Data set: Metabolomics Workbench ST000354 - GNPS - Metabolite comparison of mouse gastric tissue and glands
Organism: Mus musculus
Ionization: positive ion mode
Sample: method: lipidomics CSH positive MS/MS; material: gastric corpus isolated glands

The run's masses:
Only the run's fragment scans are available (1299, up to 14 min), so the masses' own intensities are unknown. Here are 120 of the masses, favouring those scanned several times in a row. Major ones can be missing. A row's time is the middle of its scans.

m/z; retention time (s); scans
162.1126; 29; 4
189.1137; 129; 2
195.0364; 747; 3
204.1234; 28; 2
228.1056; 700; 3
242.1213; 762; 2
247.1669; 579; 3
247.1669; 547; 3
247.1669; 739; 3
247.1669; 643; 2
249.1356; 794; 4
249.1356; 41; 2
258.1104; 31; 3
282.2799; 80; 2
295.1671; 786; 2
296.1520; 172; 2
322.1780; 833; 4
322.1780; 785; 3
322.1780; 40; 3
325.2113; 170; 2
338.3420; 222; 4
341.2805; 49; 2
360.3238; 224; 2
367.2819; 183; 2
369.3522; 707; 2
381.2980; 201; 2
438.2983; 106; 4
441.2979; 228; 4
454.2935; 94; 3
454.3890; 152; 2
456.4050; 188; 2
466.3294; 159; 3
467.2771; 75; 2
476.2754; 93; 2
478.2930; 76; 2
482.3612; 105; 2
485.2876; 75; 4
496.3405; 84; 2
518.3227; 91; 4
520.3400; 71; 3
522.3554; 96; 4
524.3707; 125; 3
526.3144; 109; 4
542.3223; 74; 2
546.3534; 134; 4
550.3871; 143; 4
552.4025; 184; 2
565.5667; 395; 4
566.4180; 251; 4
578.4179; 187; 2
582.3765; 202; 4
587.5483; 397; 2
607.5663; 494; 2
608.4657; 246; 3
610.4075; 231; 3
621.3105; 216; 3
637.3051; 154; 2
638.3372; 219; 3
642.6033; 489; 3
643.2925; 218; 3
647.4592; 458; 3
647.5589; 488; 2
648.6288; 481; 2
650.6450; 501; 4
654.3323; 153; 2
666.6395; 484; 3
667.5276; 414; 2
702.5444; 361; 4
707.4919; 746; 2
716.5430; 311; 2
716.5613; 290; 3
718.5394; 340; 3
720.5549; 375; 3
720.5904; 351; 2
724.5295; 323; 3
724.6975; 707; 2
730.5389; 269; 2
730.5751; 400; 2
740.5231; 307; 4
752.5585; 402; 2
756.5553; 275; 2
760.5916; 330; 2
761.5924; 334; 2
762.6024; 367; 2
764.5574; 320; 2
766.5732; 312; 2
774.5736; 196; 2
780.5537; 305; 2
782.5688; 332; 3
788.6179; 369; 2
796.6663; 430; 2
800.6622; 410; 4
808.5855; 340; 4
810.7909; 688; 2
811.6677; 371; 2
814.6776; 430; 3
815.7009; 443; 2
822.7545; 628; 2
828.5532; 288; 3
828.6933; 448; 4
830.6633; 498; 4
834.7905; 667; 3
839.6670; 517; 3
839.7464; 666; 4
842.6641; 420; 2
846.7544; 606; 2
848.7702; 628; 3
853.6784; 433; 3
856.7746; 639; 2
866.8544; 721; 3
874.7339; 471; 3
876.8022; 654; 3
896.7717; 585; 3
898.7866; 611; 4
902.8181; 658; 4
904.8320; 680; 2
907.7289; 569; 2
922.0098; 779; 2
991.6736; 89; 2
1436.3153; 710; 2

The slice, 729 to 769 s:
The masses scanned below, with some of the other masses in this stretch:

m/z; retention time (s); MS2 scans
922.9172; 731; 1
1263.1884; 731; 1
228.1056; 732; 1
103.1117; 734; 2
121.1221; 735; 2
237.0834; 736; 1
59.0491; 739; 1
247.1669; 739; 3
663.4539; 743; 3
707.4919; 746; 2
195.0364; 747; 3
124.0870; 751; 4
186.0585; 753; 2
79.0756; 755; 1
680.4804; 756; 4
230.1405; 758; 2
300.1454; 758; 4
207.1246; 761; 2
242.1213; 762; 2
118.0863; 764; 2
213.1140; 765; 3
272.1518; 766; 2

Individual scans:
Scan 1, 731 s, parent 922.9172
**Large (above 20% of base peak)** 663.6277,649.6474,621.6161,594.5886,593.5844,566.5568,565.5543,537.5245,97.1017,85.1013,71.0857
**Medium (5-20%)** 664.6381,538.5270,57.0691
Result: Ion formula probably C59H120NO5+.
Peak formulas, by exact mass:
  649.6474 C43H85O3+
  621.6161 C41H81O3+
  593.5844 C39H77O3+
  565.5543 C37H73O3+
  537.5245 C35H69O3+
  97.1017 C7H13+
  85.1013 C6H13+
  71.0857 C5H11+
  57.0691 C4H9+

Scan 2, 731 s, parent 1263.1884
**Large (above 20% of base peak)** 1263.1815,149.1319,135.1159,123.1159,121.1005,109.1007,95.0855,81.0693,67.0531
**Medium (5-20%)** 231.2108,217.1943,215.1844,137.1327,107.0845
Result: Low-mass fragments fit 149.1319 C11H17+, 137.1327 C10H17+, 121.1005 C9H13+, 109.1007 C8H13+, 95.0855 C7H11+, 81.0693 C6H9+.

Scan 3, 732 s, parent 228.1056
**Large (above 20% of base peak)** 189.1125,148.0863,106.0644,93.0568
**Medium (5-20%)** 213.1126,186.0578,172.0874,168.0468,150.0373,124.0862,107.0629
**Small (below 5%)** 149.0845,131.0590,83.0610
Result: C11H18NO2S+; most likely C11H17NO2S as [M+H]+. No structure assigned.
Peak formulas, by exact mass:
  186.0578 C8H12NO2S+ (C3H6 lost)
  168.0468 C8H10NOS+ (C3H8O lost)
  150.0373 C8H8NS+
  106.0644 C7H8N+
  93.0568 C6H7N+•
Chance of each structure for C11H17NO2S [M+H]+:
  N-(2-propan-2-ylsulfonylethyl)aniline, CC(C)S(=O)(=O)CCNc1ccccc1 (0.16)
  something else (0.84)

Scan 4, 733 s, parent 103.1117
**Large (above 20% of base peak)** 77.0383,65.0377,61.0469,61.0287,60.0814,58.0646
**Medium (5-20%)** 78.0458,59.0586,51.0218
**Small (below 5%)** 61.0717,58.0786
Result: The ion is C6H15O+. A better scan would help confirm this. Some main peaks are unassigned, so the spectrum may be mixed.

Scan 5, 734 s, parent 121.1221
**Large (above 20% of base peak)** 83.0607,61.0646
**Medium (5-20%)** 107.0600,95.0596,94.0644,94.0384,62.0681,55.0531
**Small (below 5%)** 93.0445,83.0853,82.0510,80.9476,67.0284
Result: Ion formula probably C6H17O2+. Another ion of the same compound would help confirm this.
Peak formulas, by exact mass:
  61.0646 C3H9O+ (C3H8O lost)

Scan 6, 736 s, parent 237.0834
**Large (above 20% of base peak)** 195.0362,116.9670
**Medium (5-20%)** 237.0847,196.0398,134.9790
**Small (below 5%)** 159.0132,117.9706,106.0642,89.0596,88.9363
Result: Reads as inorganic or metal-containing ion.

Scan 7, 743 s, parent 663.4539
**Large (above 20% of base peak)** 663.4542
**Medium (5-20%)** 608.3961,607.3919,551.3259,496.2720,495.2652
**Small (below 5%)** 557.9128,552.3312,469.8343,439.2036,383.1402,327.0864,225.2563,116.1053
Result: [M+H]+ of C42H63O4P. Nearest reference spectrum Tris(2,4-di-tert-butylphenyl)phosphate, c1(OP(=O)(Oc2ccc(C(C)(C)C)cc2C(C)(C)C)Oc2ccc(C(C)(C)C)cc2C(C)(C)C)ccc(C(C)(C)C)cc1C(C)(C)C; the fit is partial, so an isomer is as likely.
Peak formulas, by exact mass:
  663.4542 C42H64O4P+ precursor
  608.3961 C38H57O4P+•
  607.3919 C38H56O4P+ (C4H8 lost)
  551.3259 C34H48O4P+
  496.2720 C30H41O4P+•
  495.2652 C30H40O4P+
  439.2036 C26H32O4P+
  383.1402 C22H24O4P+

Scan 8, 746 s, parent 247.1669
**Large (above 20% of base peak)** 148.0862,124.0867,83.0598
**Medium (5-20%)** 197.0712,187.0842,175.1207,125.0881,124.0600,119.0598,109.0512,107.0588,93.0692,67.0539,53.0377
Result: Ion formula probably C12H19N6+.
Peak formulas, by exact mass:
  187.0842 C9H9N5+•
  148.0862 C8H10N3+ (C4H9N3 lost)
  124.0867 C6H10N3+
  119.0598 C7H7N2+
  109.0512 C4H5N4+
  93.0692 C7H9+
  83.0598 C4H7N2+
  67.0539 C5H7+
  53.0377 C4H5+

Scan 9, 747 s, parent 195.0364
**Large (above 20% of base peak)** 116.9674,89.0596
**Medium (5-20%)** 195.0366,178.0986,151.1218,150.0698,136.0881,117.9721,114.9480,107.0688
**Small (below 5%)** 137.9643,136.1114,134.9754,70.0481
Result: Reads as inorganic or metal-containing ion. A better scan would help confirm this.

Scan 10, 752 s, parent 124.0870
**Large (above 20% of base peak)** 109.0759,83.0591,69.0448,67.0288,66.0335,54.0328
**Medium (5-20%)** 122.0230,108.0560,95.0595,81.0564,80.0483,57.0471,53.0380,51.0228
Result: The ion is C6H10N3+.
Peak formulas, by exact mass:
  108.0560 C5H6N3+ (CH4 lost)
  95.0595 C5H7N2+ (CH3N lost)
  69.0448 C3H5N2+ (C3H5N lost)
  67.0288 C3H3N2+ (C3H7N lost)
  66.0335 C4H4N+ (C2H6N2 lost)
  54.0328 C3H4N+ (C3H6N2 lost)
  53.0380 C4H5+ (C2H5N3 lost)
  51.0228 C4H3+ (C2H7N3 lost)

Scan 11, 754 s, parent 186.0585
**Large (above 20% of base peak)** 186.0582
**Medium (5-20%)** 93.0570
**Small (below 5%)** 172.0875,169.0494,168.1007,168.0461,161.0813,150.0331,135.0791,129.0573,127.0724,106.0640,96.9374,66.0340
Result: The ion is C8H12NO2S+. A better scan would help confirm this.

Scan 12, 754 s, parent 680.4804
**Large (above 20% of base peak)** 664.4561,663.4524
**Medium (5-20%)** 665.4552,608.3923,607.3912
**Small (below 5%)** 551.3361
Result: [M+NH4]+ of C42H63O4P, probably Tris(2,4-di-tert-butylphenyl)phosphate, CC(C)(C)c1ccc(OP(=O)(Oc2ccc(C(C)(C)C)cc2C(C)(C)C)Oc2ccc(C(C)(C)C)cc2C(C)(C)C)c(C(C)(C)C)c1. A better scan would help confirm this.
Peak formulas, by exact mass:
  665.4552 C41H64NO4P+•
  663.4524 C42H64O4P+ (NH3 lost)
  607.3912 C38H56O4P+ (C4H11N lost)
Chance of each structure for C42H63O4P [M+NH4]+:
  Tris(2,4-di-tert-butylphenyl)phosphate, CC(C)(C)c1ccc(OP(=O)(Oc2ccc(C(C)(C)C)cc2C(C)(C)C)Oc2ccc(C(C)(C)C)cc2C(C)(C)C)c(C(C)(C)C)c1 (0.75)
  something else (0.25)

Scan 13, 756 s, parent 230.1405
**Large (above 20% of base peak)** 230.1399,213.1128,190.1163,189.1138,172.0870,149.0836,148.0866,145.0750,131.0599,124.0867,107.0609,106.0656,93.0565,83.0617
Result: The ion is C12H16N5+.
Peak formulas, by exact mass:
  230.1399 C12H16N5+ precursor
  213.1128 C12H13N4+ (NH3 lost)
  189.1138 C10H13N4+ (C2H3N lost)
  172.0870 C10H10N3+ (C2H6N2 lost)
  148.0866 C8H10N3+ (C4H6N2 lost)
  145.0750 C9H9N2+ (C3H7N3 lost)
  131.0599 C8H7N2+ (C4H9N3 lost)
  124.0867 C6H10N3+
  107.0609 C6H7N2+
  106.0656 C7H8N+
  93.0565 C6H7N+•

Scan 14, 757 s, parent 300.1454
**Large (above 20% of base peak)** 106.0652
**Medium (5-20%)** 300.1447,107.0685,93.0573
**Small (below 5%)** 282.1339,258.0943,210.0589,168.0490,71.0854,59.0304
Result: Formula candidates: C14H22NO6+ 0.54; C15H26NOS2+ 0.08. The first would be C14H21NO6 as [M+H]+. Assuming C14H22NO6+: peaks explained: 282.1339 C14H20NO5+, 106.0652 C7H8N+.

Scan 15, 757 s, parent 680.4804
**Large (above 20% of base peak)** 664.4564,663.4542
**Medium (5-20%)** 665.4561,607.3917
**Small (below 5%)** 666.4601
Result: [M+NH4]+ of C42H63O4P, probably Tris(2,4-di-tert-butylphenyl)phosphate, CC(C)(C)c1ccc(OP(=O)(Oc2ccc(C(C)(C)C)cc2C(C)(C)C)Oc2ccc(C(C)(C)C)cc2C(C)(C)C)c(C(C)(C)C)c1. A better scan would help confirm this.
Peak formulas, by exact mass:
  665.4561 C41H64NO4P+•
  663.4542 C42H64O4P+ (NH3 lost)
  607.3917 C38H56O4P+ (C4H11N lost)
Chance of each structure for C42H63O4P [M+NH4]+:
  Tris(2,4-di-tert-butylphenyl)phosphate, CC(C)(C)c1ccc(OP(=O)(Oc2ccc(C(C)(C)C)cc2C(C)(C)C)Oc2ccc(C(C)(C)C)cc2C(C)(C)C)c(C(C)(C)C)c1 (0.75)
  something else (0.25)

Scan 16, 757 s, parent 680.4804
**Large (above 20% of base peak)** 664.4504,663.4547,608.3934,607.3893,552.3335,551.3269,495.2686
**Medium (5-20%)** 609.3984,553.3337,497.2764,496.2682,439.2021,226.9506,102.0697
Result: Ion formula probably C42H67NO4P+.
Peak formulas, by exact mass:
  664.4504 C41H63NO4P+ (CH4 lost)
  663.4547 C42H64O4P+ (NH3 lost)
  607.3893 C38H56O4P+ (C4H11N lost)
  551.3269 C34H48O4P+
  439.2021 C26H32O4P+

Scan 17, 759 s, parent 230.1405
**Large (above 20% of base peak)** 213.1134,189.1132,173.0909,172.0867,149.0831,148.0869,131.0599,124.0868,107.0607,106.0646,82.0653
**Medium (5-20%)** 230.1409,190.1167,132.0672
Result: Ion formula probably C12H16N5+.
Peak formulas, by exact mass:
  230.1409 C12H16N5+ precursor
  213.1134 C12H13N4+ (NH3 lost)
  189.1132 C10H13N4+ (C2H3N lost)
  172.0867 C10H10N3+ (C2H6N2 lost)
  148.0869 C8H10N3+ (C4H6N2 lost)
  132.0672 C8H8N2+•
  131.0599 C8H7N2+ (C4H9N3 lost)
  124.0868 C6H10N3+
  107.0607 C6H7N2+
  106.0646 C7H8N+
  82.0653 C5H8N+

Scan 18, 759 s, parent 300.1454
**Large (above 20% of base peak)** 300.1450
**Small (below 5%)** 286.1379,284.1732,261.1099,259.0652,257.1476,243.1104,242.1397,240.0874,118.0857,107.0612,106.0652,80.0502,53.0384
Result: Low-mass fragments fit 118.0857 C5H12NO2+, 106.0652 C7H8N+, 53.0384 C4H5+.

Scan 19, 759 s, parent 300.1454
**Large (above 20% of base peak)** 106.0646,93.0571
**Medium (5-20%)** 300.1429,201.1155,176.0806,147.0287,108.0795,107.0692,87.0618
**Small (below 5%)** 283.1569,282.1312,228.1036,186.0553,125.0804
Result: Formula candidates: C14H22NO6+ 0.62. The first would be C14H21NO6 as [M+H]+. Assuming C14H22NO6+: peaks explained: 147.0287 C5H7O5+, 106.0646 C7H8N+.

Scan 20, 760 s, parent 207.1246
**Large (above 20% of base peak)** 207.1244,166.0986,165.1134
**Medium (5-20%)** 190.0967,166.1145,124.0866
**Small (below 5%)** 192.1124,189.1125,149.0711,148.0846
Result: C10H15N4O+; most likely C10H14N4O as [M+H]+. No structure assigned.
Peak formulas, by exact mass:
  207.1244 C10H15N4O+ precursor
  190.0967 C10H12N3O+ (NH3 lost)
  165.1134 C8H13N4+ (C2H2O lost)
  124.0866 C6H10N3+ (C4H5NO lost)

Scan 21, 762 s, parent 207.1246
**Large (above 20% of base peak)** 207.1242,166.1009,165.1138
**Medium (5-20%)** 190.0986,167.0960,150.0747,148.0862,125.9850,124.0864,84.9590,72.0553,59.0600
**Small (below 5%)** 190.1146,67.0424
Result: The ion is C10H15N4O+.
Peak formulas, by exact mass:
  207.1242 C10H15N4O+ precursor
  165.1138 C8H13N4+ (C2H2O lost)
  148.0862 C8H10N3+ (C2H5NO lost)
  124.0864 C6H10N3+ (C4H5NO lost)
  59.0600 C2H7N2+

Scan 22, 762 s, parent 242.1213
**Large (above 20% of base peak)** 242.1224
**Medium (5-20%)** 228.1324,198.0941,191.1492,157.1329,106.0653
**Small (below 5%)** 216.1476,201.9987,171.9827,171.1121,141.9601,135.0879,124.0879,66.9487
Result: Low-mass fragments fit 106.0653 C7H8N+.

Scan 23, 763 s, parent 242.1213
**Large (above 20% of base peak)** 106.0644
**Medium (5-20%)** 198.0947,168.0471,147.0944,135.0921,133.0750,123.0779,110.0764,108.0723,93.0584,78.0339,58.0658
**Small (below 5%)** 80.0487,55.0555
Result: Formula candidates: C12H20NO2S+ 0.16. Low-mass fragments fit 106.0644 C7H8N+, 78.0339 C5H4N+.

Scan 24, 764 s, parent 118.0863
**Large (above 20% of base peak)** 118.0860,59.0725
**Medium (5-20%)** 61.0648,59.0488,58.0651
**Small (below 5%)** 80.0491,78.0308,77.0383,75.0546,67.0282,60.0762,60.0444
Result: The ion is C5H12NO2+.
Peak formulas, by exact mass:
  118.0860 C5H12NO2+ precursor
  61.0648 C3H9O+ (C2H3NO lost)
  60.0444 C2H6NO+ (C3H6O lost)
  59.0488 C3H7O+ (C2H5NO lost)
  58.0651 C3H8N+ (C2H4O2 lost)
Chance of each structure for C5H12NO2 [M]+:
  methoxycarbonyl(trimethyl)azanium, COC(=O)[N+](C)(C)C (0.26)
  C[N+](C)(C)COC=O (in silico) (0.04)
  something else (0.70)

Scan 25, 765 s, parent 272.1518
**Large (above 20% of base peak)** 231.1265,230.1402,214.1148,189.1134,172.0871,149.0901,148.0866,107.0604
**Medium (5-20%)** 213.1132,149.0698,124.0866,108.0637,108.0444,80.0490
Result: Losses from the precursor: C2H2O to 230.1402. Low-mass fragments fit 148.0866 C8H10N3+, 124.0866 C6H10N3+, 108.0444 C6H6NO+, 107.0604 C6H7N2+, 80.0490 C5H6N+.

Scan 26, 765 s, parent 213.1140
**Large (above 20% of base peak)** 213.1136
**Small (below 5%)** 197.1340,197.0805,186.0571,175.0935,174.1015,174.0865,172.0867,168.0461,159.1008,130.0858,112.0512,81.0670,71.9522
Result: Ion formula probably C12H13N4+. A better scan would help confirm this.

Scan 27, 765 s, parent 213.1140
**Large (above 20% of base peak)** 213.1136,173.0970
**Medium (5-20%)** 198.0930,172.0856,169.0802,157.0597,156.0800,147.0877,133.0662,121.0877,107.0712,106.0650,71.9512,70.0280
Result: Ion formula probably C12H13N4+.

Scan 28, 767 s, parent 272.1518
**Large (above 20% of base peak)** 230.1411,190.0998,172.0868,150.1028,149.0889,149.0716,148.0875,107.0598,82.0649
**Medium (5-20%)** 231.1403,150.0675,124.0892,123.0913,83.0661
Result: Losses from the precursor: C2H2O to 230.1411. Low-mass fragments fit 172.0868 C10H10N3+, 123.0913 C7H11N2+, 107.0598 C6H7N2+, 82.0649 C5H8N+.

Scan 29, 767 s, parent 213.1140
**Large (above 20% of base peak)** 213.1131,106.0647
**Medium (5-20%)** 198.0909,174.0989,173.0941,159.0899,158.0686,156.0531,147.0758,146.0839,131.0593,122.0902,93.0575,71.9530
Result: Ion formula probably C12H13N4+.

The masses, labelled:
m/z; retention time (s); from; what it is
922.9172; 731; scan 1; tentatively C59H120NO5+
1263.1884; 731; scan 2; unknown
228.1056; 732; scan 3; probably C11H17NO2S [M+H]+
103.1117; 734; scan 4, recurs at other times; probably C6H15O+ (the spectrum may be mixed) (perhaps background, or a peak's tail)
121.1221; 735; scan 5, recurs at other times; tentatively C6H17O2+ (perhaps background, or a peak's tail)
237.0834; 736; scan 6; probably an inorganic or metal-containing ion
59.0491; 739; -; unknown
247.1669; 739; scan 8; tentatively C12H19N6+
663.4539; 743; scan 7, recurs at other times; tentatively Tris(2,4-di-tert-butylphenyl)phosphate or an isomer, C42H63O4P [M+H]+, usually a lab contaminant (perhaps background, or a peak's tail)
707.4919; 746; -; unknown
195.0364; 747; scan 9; probably an inorganic or metal-containing ion
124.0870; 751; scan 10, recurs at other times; C6H10N3+ (perhaps background, or a peak's tail)
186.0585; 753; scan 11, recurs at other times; probably C8H12NO2S+ (perhaps background, or a peak's tail)
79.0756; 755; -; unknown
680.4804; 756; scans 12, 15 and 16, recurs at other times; likely Tris(2,4-di-tert-butylphenyl)phosphate, C42H63O4P [M+NH4]+, usually a lab contaminant (perhaps background, or a peak's tail)
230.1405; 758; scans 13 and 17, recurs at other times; C12H16N5+ (perhaps background, or a peak's tail)
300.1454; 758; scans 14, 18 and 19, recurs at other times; unknown (perhaps background, or a peak's tail)
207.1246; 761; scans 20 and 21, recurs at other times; probably C10H14N4O [M+H]+ (perhaps background, or a peak's tail)
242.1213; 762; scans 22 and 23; unknown
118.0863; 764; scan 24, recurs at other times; C5H12NO2+ (perhaps background, or a peak's tail)
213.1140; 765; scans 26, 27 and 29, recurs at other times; tentatively C12H13N4+ (perhaps background, or a peak's tail)
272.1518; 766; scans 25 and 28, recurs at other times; unknown (perhaps background, or a peak's tail)